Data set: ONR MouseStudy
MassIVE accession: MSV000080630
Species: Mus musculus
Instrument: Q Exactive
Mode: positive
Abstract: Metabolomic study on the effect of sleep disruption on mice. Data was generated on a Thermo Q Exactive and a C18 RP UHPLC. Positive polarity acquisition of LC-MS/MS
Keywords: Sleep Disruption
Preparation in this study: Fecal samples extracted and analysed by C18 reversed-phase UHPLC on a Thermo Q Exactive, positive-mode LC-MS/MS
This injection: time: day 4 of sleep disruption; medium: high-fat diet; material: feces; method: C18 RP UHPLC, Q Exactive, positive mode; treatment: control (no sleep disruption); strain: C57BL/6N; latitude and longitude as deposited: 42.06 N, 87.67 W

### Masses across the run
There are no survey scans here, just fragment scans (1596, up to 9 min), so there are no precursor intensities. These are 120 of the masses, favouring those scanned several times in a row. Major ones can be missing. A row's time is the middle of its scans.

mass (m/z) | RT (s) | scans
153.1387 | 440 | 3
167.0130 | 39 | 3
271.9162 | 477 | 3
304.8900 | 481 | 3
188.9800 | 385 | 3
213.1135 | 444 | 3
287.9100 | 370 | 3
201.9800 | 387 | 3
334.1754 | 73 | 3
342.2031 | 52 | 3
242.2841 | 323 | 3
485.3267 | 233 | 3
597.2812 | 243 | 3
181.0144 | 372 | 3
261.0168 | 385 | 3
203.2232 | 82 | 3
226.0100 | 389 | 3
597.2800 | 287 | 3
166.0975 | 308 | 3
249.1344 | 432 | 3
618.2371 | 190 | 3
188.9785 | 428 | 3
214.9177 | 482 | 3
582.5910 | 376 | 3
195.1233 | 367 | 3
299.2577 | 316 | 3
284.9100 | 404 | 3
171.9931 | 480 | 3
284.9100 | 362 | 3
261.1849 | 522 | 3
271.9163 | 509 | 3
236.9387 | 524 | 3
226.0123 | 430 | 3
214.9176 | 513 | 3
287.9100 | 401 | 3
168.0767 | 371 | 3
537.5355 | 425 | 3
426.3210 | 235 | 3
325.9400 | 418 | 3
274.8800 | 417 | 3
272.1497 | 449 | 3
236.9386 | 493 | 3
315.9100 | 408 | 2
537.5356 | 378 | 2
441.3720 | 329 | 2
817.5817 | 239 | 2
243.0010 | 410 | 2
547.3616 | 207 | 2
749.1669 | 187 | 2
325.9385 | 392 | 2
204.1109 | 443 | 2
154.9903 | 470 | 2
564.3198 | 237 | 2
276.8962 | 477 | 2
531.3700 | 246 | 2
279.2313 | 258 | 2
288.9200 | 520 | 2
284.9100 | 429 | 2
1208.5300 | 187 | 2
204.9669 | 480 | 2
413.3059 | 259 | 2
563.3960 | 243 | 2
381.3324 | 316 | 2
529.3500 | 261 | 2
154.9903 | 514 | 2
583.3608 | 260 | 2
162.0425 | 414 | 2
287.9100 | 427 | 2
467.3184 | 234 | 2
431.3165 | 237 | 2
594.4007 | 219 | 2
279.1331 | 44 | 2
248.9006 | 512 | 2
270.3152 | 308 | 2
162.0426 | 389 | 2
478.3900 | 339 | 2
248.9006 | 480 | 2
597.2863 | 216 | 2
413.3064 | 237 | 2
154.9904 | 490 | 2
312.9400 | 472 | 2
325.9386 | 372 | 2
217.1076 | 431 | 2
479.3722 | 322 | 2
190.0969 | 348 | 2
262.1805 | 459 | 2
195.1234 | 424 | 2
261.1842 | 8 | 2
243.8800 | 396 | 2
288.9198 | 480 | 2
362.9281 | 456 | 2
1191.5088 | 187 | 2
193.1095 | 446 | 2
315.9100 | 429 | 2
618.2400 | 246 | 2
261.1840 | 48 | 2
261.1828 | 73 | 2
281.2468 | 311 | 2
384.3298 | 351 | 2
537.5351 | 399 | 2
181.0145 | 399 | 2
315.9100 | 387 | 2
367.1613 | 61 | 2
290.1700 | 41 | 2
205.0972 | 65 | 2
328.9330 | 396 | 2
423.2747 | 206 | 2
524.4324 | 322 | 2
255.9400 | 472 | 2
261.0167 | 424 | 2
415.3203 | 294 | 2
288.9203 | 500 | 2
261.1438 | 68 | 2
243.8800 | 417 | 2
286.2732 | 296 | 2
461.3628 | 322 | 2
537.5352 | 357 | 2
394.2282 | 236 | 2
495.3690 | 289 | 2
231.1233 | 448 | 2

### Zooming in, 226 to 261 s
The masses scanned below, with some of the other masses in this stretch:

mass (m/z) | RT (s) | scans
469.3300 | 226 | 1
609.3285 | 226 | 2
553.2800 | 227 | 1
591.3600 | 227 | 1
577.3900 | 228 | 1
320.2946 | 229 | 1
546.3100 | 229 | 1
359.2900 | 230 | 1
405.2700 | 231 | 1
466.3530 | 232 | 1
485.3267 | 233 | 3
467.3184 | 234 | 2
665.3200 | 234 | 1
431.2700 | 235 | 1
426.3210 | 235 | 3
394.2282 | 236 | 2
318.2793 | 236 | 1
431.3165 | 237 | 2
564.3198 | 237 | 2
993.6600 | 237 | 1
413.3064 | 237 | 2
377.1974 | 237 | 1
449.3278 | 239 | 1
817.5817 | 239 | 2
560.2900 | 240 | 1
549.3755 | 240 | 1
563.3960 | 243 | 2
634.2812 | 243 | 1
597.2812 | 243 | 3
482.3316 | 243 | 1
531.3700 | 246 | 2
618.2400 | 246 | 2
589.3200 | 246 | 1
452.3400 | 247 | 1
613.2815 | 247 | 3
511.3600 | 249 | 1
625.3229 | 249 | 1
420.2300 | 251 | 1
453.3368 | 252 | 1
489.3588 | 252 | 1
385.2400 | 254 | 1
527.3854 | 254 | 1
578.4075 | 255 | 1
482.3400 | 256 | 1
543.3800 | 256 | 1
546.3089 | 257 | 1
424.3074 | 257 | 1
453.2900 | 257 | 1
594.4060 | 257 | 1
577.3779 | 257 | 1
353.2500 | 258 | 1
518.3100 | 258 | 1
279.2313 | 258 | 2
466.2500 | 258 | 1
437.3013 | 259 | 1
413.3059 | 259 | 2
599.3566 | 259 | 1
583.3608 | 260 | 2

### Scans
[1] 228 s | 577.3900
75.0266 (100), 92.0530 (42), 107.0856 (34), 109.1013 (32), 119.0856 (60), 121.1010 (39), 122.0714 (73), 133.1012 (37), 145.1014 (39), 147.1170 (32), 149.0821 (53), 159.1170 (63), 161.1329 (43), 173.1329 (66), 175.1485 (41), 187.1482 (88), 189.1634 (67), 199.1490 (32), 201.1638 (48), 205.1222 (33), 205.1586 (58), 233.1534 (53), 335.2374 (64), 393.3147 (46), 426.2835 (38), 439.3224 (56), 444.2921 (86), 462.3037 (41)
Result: Low-mass fragments fit 173.1329 C13H17+, 161.1329 C12H17+, 159.1170 C12H15+, 147.1170 C11H15+, 145.1014 C11H13+, 133.1012 C10H13+, 121.1010 C9H13+, 119.0856 C9H11+, 109.1013 C8H13+, 107.0856 C8H11+.

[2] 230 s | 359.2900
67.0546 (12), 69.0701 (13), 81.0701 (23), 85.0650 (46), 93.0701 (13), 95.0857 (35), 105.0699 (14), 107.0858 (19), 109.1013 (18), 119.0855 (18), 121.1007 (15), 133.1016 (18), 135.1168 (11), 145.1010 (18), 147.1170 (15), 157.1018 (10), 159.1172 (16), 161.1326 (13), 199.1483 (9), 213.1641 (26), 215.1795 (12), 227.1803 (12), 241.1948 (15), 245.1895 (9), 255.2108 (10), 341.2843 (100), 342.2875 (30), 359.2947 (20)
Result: Low-mass fragments fit 159.1172 C12H15+, 157.1018 C12H13+, 147.1170 C11H15+, 145.1010 C11H13+, 135.1168 C10H15+, 133.1016 C10H13+, 121.1007 C9H13+, 119.0855 C9H11+, 109.1013 C8H13+, 107.0858 C8H11+, 105.0699 C8H9+, 95.0857 C7H11+, 93.0701 C7H9+, 81.0701 C6H9+, 69.0701 C5H9+, 67.0546 C5H7+.

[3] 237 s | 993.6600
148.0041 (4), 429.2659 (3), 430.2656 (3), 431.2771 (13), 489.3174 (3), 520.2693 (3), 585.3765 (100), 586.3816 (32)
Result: Best ion formula, uncertain: C48H97O20+. Another ion of the same compound would help confirm this.

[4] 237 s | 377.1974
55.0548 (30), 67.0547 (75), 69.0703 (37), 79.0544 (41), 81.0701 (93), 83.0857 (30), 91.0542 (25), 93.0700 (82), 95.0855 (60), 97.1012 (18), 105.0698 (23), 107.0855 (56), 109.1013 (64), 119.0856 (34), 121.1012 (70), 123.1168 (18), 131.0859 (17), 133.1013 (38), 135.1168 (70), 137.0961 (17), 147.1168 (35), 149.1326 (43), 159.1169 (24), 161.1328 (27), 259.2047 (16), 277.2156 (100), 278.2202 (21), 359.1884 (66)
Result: Best ion formula, uncertain: C18H33O6S+. Another ion of the same compound would help confirm this.
Annotated peaks: 359.1884 = C18H31O5S+ loss of H2O; 277.2156 = C18H29O2+; 161.1328 = C12H17+; 159.1169 = C12H15+; 149.1326 = C11H17+; 147.1168 = C11H15+; 137.0961 = C9H13O+; 135.1168 = C10H15+; 133.1013 = C10H13+; 131.0859 = C10H11+; 123.1168 = C9H15+; 121.1012 = C9H13+; 119.0856 = C9H11+; 109.1013 = C8H13+; 107.0855 = C8H11+; 105.0698 = C8H9+; 97.1012 = C7H13+; 95.0855 = C7H11+; 93.0700 = C7H9+; 91.0542 = C7H7+; 83.0857 = C6H11+; 81.0701 = C6H9+; 79.0544 = C6H7+; 69.0703 = C5H9+; 67.0547 = C5H7+; 55.0548 = C4H7+

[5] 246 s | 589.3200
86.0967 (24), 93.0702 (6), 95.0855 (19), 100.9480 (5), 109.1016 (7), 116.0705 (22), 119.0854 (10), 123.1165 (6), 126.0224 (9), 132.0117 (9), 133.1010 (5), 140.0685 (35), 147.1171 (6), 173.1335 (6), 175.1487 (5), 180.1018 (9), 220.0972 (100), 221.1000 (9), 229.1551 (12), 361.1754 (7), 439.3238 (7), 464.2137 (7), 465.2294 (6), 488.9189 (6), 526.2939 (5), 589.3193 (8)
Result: Low-mass fragments fit 173.1335 C13H17+, 147.1171 C11H15+, 123.1165 C9H15+, 119.0854 C9H11+, 116.0705 C5H10NO2+, 109.1016 C8H13+, 95.0855 C7H11+, 93.0702 C7H9+, 86.0967 C5H12N+. Often a marker: 86.0967 (leucine or isoleucine immonium); isomers are possible.

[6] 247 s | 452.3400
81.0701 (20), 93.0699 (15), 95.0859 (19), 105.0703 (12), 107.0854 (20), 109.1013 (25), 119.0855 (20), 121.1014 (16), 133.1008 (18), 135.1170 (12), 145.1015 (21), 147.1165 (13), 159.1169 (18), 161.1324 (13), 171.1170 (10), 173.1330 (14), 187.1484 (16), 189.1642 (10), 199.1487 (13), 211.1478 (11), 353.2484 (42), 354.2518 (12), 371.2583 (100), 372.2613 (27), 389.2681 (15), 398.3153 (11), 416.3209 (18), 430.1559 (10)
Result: Ion formula C26H46NO5+; adduct and structure open.
Annotated peaks: 389.2681 = C24H37O4+; 371.2583 = C24H35O3+; 353.2484 = C24H33O2+; 211.1478 = C16H19+; 199.1487 = C15H19+; 189.1642 = C14H21+; 187.1484 = C14H19+; 173.1330 = C13H17+; 171.1170 = C13H15+; 161.1324 = C12H17+; 159.1169 = C12H15+; 147.1165 = C11H15+; 145.1015 = C11H13+; 135.1170 = C10H15+; 133.1008 = C10H13+; 121.1014 = C9H13+; 119.0855 = C9H11+; 109.1013 = C8H13+; 107.0854 = C8H11+; 105.0703 = C8H9+; 95.0859 = C7H11+; 93.0699 = C7H9+; 81.0701 = C6H9+

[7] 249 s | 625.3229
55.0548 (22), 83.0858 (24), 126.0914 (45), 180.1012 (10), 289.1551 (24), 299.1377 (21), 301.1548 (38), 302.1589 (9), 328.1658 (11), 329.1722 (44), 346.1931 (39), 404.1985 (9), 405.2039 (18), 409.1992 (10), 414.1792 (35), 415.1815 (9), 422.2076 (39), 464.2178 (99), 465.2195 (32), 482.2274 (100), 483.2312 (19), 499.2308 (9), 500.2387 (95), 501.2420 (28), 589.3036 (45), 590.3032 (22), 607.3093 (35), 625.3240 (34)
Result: Likely formula C33H44N4O8 ([M+H]+, ion C33H45N4O8+). Class: Tetrapyrroles and derivatives.
Annotated peaks: 625.3240 = precursor; 607.3093 = C33H43N4O7+ loss of H2O; 589.3036 = C33H41N4O6+ loss of 2 H2O; 500.2387 = C26H34N3O7+; 499.2308 = C28H35O8+; 482.2274 = C26H32N3O6+; 464.2178 = C26H30N3O5+; 422.2076 = C24H28N3O4+; 414.1792 = C22H26N2O6+•; 404.1985 = C24H26N3O3+; 329.1722 = C15H25N2O6+; 328.1658 = C18H22N3O3+; 301.1548 = C17H21N2O3+; 299.1377 = C17H19N2O3+; 289.1551 = C16H21N2O3+; 180.1012 = C10H14NO2+; 126.0914 = C7H12NO+; 83.0858 = C6H11+; 55.0548 = C4H7+

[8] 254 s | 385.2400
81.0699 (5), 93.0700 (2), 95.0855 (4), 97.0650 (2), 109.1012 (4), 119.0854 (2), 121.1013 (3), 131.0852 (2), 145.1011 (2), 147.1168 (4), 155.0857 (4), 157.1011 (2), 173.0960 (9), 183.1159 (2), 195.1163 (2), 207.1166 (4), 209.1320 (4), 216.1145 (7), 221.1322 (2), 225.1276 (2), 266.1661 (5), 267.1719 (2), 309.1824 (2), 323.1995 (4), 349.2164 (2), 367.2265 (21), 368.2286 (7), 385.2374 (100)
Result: Ion formula C24H33O4+; adduct and structure open.
Annotated peaks: 385.2374 = precursor; 367.2265 = C24H31O3+ loss of H2O; 349.2164 = C24H29O2+ loss of 2 H2O; 323.1995 = C22H27O2+ loss of C2H6O2; 266.1661 = C19H22O+•; 225.1276 = C16H17O+; 221.1322 = C17H17+; 216.1145 = C14H16O2+•; 209.1320 = C16H17+; 207.1166 = C16H15+; 195.1163 = C15H15+; 183.1159 = C14H15+; 173.0960 = C12H13O+; 157.1011 = C12H13+; 155.0857 = C12H11+; 147.1168 = C11H15+; 145.1011 = C11H13+; 131.0852 = C10H11+; 121.1013 = C9H13+; 119.0854 = C9H11+; 109.1012 = C8H13+; 97.0650 = C6H9O+; 95.0855 = C7H11+; 93.0700 = C7H9+; 81.0699 = C6H9+

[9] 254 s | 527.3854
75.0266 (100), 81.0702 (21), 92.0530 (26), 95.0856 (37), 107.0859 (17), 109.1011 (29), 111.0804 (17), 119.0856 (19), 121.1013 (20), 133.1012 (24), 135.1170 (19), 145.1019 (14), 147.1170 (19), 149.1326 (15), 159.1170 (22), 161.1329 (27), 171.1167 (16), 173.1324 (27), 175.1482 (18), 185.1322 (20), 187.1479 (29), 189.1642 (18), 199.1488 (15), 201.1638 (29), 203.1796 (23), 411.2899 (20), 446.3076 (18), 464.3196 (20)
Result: Low-mass fragments fit 173.1324 C13H17+, 171.1167 C13H15+, 161.1329 C12H17+, 159.1170 C12H15+, 149.1326 C11H17+, 147.1170 C11H15+, 145.1019 C11H13+, 135.1170 C10H15+, 133.1012 C10H13+, 121.1013 C9H13+, 119.0856 C9H11+, 109.1011 C8H13+, 107.0859 C8H11+, 95.0856 C7H11+, 81.0702 C6H9+. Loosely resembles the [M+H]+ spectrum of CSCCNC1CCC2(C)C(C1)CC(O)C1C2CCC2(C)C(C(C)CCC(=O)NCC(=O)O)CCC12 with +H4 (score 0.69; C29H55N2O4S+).

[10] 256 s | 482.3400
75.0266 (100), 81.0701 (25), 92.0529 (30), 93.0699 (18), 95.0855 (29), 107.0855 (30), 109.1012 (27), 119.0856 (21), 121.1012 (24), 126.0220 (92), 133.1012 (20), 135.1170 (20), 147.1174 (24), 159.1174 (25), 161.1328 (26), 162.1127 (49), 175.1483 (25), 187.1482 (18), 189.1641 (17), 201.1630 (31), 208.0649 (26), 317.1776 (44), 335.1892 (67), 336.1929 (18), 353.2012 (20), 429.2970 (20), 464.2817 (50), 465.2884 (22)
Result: Low-mass fragments fit 161.1328 C12H17+, 159.1174 C12H15+, 147.1174 C11H15+, 135.1170 C10H15+, 133.1012 C10H13+, 121.1012 C9H13+, 119.0856 C9H11+, 109.1012 C8H13+, 107.0855 C8H11+, 95.0855 C7H11+, 93.0699 C7H9+, 81.0701 C6H9+.

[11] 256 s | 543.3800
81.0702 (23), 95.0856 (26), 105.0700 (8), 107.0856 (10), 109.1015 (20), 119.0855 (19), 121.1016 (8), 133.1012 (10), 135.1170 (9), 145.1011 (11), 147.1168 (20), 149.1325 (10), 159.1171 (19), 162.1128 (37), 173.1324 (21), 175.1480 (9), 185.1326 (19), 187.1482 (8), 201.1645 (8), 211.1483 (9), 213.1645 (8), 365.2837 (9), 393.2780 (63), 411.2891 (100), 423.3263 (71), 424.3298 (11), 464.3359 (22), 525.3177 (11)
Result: Low-mass fragments fit 173.1324 C13H17+, 159.1171 C12H15+, 149.1325 C11H17+, 147.1168 C11H15+, 145.1011 C11H13+, 135.1170 C10H15+, 133.1012 C10H13+, 121.1016 C9H13+, 119.0855 C9H11+, 109.1015 C8H13+, 107.0856 C8H11+, 105.0700 C8H9+, 95.0856 C7H11+, 81.0702 C6H9+. Ranked ion formulas (unconfirmed): C32H51N2O5+, score 0.14.

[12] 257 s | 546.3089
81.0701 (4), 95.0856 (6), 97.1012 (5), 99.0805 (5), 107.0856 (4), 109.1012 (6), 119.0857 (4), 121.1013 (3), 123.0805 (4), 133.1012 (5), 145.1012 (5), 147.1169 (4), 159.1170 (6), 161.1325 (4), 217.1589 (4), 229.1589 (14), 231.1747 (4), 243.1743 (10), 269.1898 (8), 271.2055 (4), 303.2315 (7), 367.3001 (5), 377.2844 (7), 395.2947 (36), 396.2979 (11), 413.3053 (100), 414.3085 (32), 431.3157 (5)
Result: Best ion formula, uncertain: C27H48NO8S+.

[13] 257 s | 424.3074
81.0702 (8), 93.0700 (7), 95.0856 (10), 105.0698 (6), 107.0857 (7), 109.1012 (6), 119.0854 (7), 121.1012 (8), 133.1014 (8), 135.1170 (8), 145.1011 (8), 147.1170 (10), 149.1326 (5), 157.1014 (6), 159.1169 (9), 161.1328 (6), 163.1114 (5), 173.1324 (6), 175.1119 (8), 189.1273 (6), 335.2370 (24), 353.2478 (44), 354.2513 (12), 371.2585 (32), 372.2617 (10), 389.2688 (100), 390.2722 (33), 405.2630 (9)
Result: Likely CC(CCC(=O)O)C1CCC2C3C(=O)C(O)C4CC(O)CCC4(C)C3CCC12C or a close isomer (C24H38O5, [M+NH4]+). Class: Steroids and steroid derivatives.
Annotated peaks: 389.2688 = C24H37O4+ loss of H2O + NH3; 371.2585 = C24H35O3+ loss of 2 H2O + NH3; 353.2478 = C24H33O2+; 335.2370 = C24H31O+; 189.1273 = C13H17O+; 175.1119 = C12H15O+; 173.1324 = C13H17+; 163.1114 = C11H15O+; 161.1328 = C12H17+; 159.1169 = C12H15+; 157.1014 = C12H13+; 149.1326 = C11H17+; 147.1170 = C11H15+; 145.1011 = C11H13+; 135.1170 = C10H15+; 133.1014 = C10H13+; 121.1012 = C9H13+; 119.0854 = C9H11+; 109.1012 = C8H13+; 107.0857 = C8H11+; 105.0698 = C8H9+; 95.0856 = C7H11+; 93.0700 = C7H9+; 81.0702 = C6H9+
Chance of each structure for C24H38O5 [M+NH4]+: CC(CCC(=O)O)C1CCC2C3C(=O)C(O)C4CC(O)CCC4(C)C3CCC12C: 0.14; something else: 0.86

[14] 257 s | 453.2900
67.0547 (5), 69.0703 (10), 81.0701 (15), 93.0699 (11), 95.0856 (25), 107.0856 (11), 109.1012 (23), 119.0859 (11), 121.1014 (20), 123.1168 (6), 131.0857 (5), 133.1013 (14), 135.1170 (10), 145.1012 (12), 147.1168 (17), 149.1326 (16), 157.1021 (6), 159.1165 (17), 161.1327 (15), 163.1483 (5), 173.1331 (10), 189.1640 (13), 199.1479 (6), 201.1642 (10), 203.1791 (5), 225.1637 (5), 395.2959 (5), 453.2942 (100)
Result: Low-mass fragments fit 173.1331 C13H17+, 163.1483 C12H19+, 161.1327 C12H17+, 159.1165 C12H15+, 157.1021 C12H13+, 149.1326 C11H17+, 147.1168 C11H15+, 145.1012 C11H13+, 135.1170 C10H15+, 133.1013 C10H13+, 131.0857 C10H11+, 123.1168 C9H15+, 121.1014 C9H13+, 119.0859 C9H11+, 109.1012 C8H13+, 107.0856 C8H11+, 95.0856 C7H11+, 93.0699 C7H9+, 81.0701 C6H9+, 69.0703 C5H9+, 67.0547 C5H7+. Ranked ion formulas (unconfirmed): C31H37N2O+, score 0.17.

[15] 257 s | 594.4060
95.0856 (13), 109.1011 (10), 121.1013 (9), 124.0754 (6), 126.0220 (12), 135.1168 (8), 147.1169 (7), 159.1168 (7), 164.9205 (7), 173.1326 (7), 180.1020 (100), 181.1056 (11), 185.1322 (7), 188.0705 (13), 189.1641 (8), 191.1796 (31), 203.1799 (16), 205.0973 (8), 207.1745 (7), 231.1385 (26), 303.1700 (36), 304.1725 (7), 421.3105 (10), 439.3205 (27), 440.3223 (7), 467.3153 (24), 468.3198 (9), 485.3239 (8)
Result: Low-mass fragments fit 173.1326 C13H17+, 159.1168 C12H15+, 147.1169 C11H15+, 135.1168 C10H15+, 121.1013 C9H13+, 109.1011 C8H13+, 95.0856 C7H11+.

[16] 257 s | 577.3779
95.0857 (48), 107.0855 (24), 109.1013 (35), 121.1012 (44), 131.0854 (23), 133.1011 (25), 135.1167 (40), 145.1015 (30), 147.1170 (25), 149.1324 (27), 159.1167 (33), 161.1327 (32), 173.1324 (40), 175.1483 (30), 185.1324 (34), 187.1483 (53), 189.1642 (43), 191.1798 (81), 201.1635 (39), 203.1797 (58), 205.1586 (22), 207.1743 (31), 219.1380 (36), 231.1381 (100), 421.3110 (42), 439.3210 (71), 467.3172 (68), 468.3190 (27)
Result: Likely formula C33H52O8 ([M+H]+, ion C33H53O8+). A better scan would help confirm this.
Annotated peaks: 467.3172 = C30H43O4+; 439.3210 = C29H43O3+; 231.1381 = C15H19O2+; 219.1380 = C14H19O2+; 207.1743 = C14H23O+; 205.1586 = C14H21O+; 203.1797 = C15H23+; 201.1635 = C15H21+; 191.1798 = C14H23+; 189.1642 = C14H21+; 187.1483 = C14H19+; 185.1324 = C14H17+; 175.1483 = C13H19+; 173.1324 = C13H17+; 161.1327 = C12H17+; 159.1167 = C12H15+; 149.1324 = C11H17+; 147.1170 = C11H15+; 145.1015 = C11H13+; 135.1167 = C10H15+; 133.1011 = C10H13+; 131.0854 = C10H11+; 121.1012 = C9H13+; 109.1013 = C8H13+; 107.0855 = C8H11+; 95.0857 = C7H11+

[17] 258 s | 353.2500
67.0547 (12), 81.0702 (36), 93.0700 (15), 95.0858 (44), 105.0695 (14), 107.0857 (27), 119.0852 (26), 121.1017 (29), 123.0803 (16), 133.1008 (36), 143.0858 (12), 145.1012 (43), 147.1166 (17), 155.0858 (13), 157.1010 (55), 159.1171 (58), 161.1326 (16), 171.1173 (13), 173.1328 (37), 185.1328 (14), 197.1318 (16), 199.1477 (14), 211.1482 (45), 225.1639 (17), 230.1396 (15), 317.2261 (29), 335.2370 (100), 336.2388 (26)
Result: Low-mass fragments fit 173.1328 C13H17+, 171.1173 C13H15+, 161.1326 C12H17+, 159.1171 C12H15+, 155.0858 C12H11+, 147.1166 C11H15+, 145.1012 C11H13+, 143.0858 C11H11+, 133.1008 C10H13+, 121.1017 C9H13+, 119.0852 C9H11+, 107.0857 C8H11+, 105.0695 C8H9+, 95.0858 C7H11+, 93.0700 C7H9+, 81.0702 C6H9+, 67.0547 C5H7+.

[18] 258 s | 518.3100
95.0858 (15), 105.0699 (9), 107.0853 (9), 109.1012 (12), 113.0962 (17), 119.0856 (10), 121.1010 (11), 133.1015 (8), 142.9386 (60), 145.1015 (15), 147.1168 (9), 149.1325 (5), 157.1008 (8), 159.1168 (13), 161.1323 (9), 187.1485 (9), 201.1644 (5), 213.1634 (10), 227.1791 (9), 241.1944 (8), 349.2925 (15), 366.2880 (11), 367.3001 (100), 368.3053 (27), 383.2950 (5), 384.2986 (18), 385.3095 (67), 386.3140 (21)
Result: Ion formula C26H48NO7S+; adduct and structure open.

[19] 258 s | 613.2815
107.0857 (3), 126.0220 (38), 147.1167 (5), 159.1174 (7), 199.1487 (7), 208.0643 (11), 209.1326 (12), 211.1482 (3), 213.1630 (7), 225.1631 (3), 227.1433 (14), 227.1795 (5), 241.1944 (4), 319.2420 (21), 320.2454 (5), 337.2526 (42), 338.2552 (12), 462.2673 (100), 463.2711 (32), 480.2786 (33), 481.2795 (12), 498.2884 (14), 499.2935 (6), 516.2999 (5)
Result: [M+NH4]+ of C26H45NO10S2; a weak lead is 3-Sulfocholyltaurine, CC(CCC(=O)NCCS(=O)(=O)O)C1CCC2C3C(O)CC4CC(OS(=O)(=O)O)CCC4(C)C3CC(O)C12C or something close to it. Class: Steroids and steroid derivatives.
Annotated peaks: 516.2999 = C26H46NO7S+ loss of H3NO3S; 462.2673 = C22H40NO9+; 227.1795 = C17H23+; 227.1433 = C16H19O+; 213.1630 = C16H21+; 208.0643 = C7H14NO4S+; 199.1487 = C15H19+; 159.1174 = C12H15+; 147.1167 = C11H15+; 126.0220 = C2H8NO3S+
Chance of each structure for C26H45NO10S2 [M+NH4]+: 3-Sulfocholyltaurine, CC(CCC(=O)NCCS(=O)(=O)O)C1CCC2C3C(O)CC4CC(OS(=O)(=O)O)CCC4(C)C3CC(O)C12C: 0.28; CC(CCC(=O)NCCS(=O)(=O)O)C1CCC2C3C(OS(=O)(=O)O)CC4CC(O)CCC4(C)C3CC(O)C12C: 0.14; CC(CCC(=O)NCCS(=O)(=O)O)C1CCC2C3C(O)CC4CC(O)CCC4(C)C3CC(OS(=O)(=O)O)C12C (in silico): 0.03; something else: 0.55

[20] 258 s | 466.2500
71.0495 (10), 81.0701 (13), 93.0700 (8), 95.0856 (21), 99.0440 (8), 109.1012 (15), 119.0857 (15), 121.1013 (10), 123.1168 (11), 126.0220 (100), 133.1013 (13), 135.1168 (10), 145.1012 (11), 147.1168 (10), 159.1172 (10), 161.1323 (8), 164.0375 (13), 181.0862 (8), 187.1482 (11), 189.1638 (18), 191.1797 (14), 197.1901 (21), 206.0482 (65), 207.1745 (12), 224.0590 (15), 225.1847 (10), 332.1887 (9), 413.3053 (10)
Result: Low-mass fragments fit 161.1323 C12H17+, 159.1172 C12H15+, 147.1168 C11H15+, 145.1012 C11H13+, 135.1168 C10H15+, 133.1013 C10H13+, 123.1168 C9H15+, 121.1013 C9H13+, 119.0857 C9H11+, 109.1012 C8H13+, 95.0856 C7H11+, 93.0700 C7H9+, 81.0701 C6H9+.

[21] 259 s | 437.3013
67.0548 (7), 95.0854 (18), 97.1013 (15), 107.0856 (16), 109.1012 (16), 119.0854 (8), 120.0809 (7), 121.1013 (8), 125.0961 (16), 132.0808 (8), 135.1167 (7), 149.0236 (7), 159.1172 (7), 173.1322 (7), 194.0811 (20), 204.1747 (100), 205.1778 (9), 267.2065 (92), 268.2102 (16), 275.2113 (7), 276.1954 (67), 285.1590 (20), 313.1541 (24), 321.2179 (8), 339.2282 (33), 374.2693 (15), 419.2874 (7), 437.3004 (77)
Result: Best ion formula, uncertain: C24H41N2O5+.
Annotated peaks: 437.3004 = precursor; 374.2693 = C23H36NO3+ loss of CH5NO2; 339.2282 = C18H31N2O4+ loss of C6H10O; 321.2179 = C18H29N2O3+; 285.1590 = C14H23NO5+•; 276.1954 = C17H26NO2+; 275.2113 = C17H27N2O+; 267.2065 = C15H27N2O2+; 204.1747 = C14H22N+; 194.0811 = C10H12NO3+; 173.1322 = C13H17+; 159.1172 = C12H15+; 149.0236 = C8H5O3+; 135.1167 = C10H15+; 132.0808 = C9H10N+; 125.0961 = C8H13O+; 121.1013 = C9H13+; 120.0809 = C8H10N+; 119.0854 = C9H11+; 109.1012 = C8H13+; 107.0856 = C8H11+; 97.1013 = C7H13+; 95.0854 = C7H11+; 67.0548 = C5H7+

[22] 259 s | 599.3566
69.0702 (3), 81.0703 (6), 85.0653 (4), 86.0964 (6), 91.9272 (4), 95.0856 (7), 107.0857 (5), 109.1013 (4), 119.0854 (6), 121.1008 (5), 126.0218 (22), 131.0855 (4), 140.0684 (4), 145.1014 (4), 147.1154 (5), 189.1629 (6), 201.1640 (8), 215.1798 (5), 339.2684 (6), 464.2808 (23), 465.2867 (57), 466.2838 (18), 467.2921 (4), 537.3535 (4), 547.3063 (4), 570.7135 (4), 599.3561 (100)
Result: Appears at about the same time as scan 16, and together they fit one molecule, C33H52O8, as [M+H]+ there and [M+Na]+ here. Without that clue: Low-mass fragments fit 145.1014 C11H13+, 131.0855 C10H11+, 121.1008 C9H13+, 119.0854 C9H11+, 109.1013 C8H13+, 107.0857 C8H11+, 95.0856 C7H11+, 86.0964 C5H12N+, 85.0653 C5H9O+, 81.0703 C6H9+, 69.0702 C5H9+.

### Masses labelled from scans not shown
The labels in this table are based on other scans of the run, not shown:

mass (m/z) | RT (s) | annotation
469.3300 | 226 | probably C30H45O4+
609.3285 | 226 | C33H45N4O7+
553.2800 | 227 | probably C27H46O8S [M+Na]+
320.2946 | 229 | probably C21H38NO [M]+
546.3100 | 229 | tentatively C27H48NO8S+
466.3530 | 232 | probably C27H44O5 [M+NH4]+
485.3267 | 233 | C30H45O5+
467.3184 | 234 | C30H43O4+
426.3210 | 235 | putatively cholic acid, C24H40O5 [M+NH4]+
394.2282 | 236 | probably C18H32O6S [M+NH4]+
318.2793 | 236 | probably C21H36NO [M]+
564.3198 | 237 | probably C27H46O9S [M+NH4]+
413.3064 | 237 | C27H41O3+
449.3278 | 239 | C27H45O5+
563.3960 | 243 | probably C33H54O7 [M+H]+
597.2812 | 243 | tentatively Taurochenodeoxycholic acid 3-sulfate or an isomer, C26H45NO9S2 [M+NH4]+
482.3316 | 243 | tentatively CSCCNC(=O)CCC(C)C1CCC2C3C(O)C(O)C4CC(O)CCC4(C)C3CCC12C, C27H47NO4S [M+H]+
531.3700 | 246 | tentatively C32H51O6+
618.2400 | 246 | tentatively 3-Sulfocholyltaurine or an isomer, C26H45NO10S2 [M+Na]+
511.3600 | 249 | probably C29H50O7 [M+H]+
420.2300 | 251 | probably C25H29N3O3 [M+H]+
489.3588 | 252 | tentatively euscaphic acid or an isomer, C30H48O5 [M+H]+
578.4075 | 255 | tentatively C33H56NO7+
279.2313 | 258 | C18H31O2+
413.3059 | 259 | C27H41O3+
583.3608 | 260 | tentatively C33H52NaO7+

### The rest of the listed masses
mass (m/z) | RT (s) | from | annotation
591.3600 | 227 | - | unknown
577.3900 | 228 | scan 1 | unknown
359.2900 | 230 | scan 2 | unknown
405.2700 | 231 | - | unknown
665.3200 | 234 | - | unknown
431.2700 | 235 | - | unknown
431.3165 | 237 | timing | probably [M+H-H2O]+ of the molecule that gives 466.3530 (C27H44O5)
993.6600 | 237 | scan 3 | tentatively C48H97O20+
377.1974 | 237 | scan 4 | tentatively C18H33O6S+
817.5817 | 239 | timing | probably [2M+H]+ of the molecule that gives 426.3210 (putatively cholic acid)
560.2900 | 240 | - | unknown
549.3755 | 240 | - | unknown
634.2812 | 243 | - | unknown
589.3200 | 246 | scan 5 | unknown
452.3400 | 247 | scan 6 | C26H46NO5+
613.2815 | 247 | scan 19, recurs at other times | tentatively 3-Sulfocholyltaurine or an isomer, C26H45NO10S2 [M+NH4]+ (perhaps background, or a peak's tail)
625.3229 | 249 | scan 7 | probably C33H44N4O8 [M+H]+
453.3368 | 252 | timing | probably [M+H-2H2O]+ of the molecule that gives 489.3588 (tentatively euscaphic acid or an isomer)
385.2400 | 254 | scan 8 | C24H33O4+
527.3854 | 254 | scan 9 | unknown
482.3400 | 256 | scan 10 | unknown
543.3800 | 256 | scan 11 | unknown
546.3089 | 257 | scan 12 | tentatively C27H48NO8S+
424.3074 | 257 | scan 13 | likely CC(CCC(=O)O)C1CCC2C3C(=O)C(O)C4CC(O)CCC4(C)C3CCC12C or an isomer, C24H38O5 [M+NH4]+
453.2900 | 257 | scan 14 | unknown
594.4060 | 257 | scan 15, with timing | probably [M+NH4]+ of the molecule that gives 577.3779 (C33H52O8)
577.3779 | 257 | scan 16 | probably C33H52O8 [M+H]+
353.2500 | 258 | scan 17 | unknown
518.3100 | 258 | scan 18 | probably C26H48NO7S+
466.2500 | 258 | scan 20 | unknown
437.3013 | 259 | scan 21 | tentatively C24H41N2O5+
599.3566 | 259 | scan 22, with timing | probably [M+Na]+ of the molecule that gives 577.3779 (C33H52O8)

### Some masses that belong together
- At 232 s, 2 masses probably come from one molecule, C27H44O5: 466.3530 [M+NH4]+ and 431.3165 [M+H-H2O]+.
- At 235 s, 2 masses probably come from one molecule, putatively cholic acid (C24H40O5): 426.3210 [M+NH4]+ and 817.5817 [2M+H]+.
- At 252 s, 2 masses probably come from one molecule, tentatively euscaphic acid or an isomer (C30H48O5): 489.3588 [M+H]+ and 453.3368 [M+H-2H2O]+.
- At 257 s, 3 masses probably come from one molecule, C33H52O8: 577.3779 [M+H]+, 599.3566 [M+Na]+ and 594.4060 [M+NH4]+.